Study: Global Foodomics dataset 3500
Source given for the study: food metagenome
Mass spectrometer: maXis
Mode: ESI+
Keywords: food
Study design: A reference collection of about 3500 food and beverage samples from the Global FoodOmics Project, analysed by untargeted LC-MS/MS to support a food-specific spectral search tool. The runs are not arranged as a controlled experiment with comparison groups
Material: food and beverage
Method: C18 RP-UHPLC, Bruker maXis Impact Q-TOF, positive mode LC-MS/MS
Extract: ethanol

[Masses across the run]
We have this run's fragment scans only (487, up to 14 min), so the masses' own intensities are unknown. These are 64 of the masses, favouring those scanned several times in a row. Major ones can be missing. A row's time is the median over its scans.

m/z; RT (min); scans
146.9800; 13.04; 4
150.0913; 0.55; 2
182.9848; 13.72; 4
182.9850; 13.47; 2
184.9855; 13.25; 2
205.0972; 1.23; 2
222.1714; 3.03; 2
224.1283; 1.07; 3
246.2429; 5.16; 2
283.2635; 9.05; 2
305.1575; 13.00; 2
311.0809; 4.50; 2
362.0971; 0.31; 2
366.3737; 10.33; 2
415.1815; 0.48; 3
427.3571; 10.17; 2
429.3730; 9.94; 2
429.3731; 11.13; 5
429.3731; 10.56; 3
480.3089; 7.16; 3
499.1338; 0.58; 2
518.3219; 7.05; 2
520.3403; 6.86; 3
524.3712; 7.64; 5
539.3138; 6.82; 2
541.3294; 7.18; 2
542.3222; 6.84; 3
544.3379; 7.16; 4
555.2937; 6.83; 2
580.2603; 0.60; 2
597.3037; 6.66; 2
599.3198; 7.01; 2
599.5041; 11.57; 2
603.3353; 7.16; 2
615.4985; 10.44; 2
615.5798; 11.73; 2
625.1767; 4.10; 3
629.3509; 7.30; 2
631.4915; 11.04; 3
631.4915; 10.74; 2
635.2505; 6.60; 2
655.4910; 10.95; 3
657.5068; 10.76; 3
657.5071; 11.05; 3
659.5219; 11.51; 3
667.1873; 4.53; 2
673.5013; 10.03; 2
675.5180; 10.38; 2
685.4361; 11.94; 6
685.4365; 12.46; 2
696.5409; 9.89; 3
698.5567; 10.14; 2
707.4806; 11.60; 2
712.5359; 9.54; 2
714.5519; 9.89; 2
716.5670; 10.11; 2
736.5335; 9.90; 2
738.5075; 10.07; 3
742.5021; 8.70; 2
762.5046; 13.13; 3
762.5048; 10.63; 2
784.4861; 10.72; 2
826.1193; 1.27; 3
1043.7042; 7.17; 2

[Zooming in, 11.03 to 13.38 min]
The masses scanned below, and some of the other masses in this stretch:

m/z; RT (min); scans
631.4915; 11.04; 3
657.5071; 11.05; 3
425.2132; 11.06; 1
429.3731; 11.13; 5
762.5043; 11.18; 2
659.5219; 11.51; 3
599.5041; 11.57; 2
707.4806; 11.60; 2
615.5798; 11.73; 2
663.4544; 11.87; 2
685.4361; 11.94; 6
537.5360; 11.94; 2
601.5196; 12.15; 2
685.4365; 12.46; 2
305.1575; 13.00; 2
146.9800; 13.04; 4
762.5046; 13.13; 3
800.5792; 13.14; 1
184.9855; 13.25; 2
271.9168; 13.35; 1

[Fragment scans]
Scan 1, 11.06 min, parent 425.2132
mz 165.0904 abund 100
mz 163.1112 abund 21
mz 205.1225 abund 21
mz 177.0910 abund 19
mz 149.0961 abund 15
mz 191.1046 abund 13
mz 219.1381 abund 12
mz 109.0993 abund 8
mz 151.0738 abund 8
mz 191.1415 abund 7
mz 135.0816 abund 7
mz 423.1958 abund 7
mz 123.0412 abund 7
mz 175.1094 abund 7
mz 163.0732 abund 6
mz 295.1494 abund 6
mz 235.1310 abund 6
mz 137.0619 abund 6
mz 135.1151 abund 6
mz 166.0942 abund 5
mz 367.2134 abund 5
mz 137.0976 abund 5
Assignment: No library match. No formula scored well. By mass alone: 163.1112 C11H15O+, 149.0961 C10H13O+.

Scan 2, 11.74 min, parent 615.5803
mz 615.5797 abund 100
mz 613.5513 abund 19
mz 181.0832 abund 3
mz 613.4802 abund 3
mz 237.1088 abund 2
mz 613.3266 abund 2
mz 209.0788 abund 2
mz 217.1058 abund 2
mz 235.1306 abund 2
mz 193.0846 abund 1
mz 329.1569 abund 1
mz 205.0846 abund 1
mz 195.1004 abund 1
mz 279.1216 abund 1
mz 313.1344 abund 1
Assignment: Ion formula C38H76N2NaO2+; adduct and structure open. This ion alone may not settle the call.

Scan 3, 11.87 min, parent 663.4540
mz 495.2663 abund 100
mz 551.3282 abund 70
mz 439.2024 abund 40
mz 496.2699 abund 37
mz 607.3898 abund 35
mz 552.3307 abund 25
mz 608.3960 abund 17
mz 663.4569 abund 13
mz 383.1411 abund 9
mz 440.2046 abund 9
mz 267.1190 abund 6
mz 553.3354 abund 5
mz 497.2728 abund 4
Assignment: Level 2: Tris(2,4-di-tert-butylphenyl)phosphate | C42H63O4P | [M+H]+ | CC(C)(C)c1ccc(OP(=O)(Oc2ccc(C(C)(C)C)cc2C(C)(C)C)Oc2ccc(C(C)(C)C)cc2C(C)(C)C)c(C(C)(C)C)c1.
Assigned peaks:
383.1411 C22H24O4P+
439.2024 C26H32O4P+
495.2663 C30H40O4P+ loss of C12H24
551.3282 C34H48O4P+ loss of C8H16
607.3898 C38H56O4P+ loss of C4H8
663.4569 precursor

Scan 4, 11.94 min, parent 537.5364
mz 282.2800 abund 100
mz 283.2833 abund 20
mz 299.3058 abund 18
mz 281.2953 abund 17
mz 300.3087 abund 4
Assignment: Ion formula C34H69N2O2+; adduct and structure open.

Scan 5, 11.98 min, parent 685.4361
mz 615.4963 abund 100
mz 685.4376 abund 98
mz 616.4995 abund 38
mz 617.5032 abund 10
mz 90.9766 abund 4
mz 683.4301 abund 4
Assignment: Appears at about the same time as scan 3, and together they fit one molecule, C42H63O4P, as [M+H]+ there and [M+Na]+ here. That would make the ion C42H63NaO4P+.

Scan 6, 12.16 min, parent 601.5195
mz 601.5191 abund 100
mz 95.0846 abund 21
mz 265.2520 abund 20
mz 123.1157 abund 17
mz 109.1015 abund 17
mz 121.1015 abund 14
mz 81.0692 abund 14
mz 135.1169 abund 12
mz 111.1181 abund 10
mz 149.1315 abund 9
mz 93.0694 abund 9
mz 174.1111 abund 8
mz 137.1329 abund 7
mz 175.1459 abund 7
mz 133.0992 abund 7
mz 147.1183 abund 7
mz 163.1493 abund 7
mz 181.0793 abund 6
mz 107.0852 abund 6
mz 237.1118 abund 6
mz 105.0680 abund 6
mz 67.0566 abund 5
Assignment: Likely formula C39H70O5 ([M+H-H2O]+, ion C39H69O4+).
Assigned peaks:
81.0692 C6H9+
93.0694 C7H9+
95.0846 C7H11+
107.0852 C8H11+
109.1015 C8H13+
121.1015 C9H13+
135.1169 C10H15+
137.1329 C10H17+
149.1315 C11H17+
237.1118 C13H17O4+
265.2520 C18H33O+
601.5191 precursor

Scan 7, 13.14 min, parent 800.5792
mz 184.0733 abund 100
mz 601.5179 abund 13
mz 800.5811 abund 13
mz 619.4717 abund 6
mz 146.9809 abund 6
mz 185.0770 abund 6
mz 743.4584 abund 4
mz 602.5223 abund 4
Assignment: Lipid PC 36:3;O (C44H82NO9P, [M+H]+); chains and positions are not fixed.
Assigned peaks:
184.0733 C5H15NO4P+
601.5179 C39H69O4+ loss of C5H14NO5P
619.4717 C41H63O4+
800.5811 precursor

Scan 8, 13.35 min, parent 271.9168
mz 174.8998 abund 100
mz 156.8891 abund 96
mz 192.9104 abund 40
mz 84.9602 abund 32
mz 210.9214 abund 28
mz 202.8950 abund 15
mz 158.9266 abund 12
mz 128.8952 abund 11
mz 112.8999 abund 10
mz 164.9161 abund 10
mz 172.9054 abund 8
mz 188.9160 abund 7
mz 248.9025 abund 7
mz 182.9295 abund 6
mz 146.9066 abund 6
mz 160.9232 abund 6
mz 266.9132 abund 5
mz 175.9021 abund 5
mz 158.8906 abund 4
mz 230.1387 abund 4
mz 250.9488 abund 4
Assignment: Likely inorganic or metal-containing ion.

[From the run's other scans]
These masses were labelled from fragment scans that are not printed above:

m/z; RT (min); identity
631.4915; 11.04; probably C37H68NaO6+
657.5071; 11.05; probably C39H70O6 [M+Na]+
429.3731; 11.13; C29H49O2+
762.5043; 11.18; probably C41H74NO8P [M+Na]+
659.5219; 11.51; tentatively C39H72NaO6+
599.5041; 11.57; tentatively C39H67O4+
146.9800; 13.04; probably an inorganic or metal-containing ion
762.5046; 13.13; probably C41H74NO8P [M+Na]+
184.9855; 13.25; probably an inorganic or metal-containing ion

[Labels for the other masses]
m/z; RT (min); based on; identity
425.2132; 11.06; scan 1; unknown
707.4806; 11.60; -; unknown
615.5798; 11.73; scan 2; probably C38H76N2NaO2+
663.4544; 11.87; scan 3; putatively Tris(2,4-di-tert-butylphenyl)phosphate, C42H63O4P [M+H]+, usually a lab contaminant
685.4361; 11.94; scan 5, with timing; probably [M+Na]+ of the molecule that gives 663.4544 (putatively Tris(2,4-di-tert-butylphenyl)phosphate), usually a lab contaminant
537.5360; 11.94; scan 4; probably C34H69N2O2+
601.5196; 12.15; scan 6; probably C39H70O5 [M+H-H2O]+
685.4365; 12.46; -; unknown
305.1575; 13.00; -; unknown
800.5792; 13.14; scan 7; PC 36:3;O, C44H82NO9P [M+H]+
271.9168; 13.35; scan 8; probably an inorganic or metal-containing ion

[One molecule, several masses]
- At 11.87 min, 2 masses probably come from one molecule, putatively Tris(2,4-di-tert-butylphenyl)phosphate (C42H63O4P), usually a lab contaminant: 663.4544 [M+H]+ and 685.4361 [M+Na]+.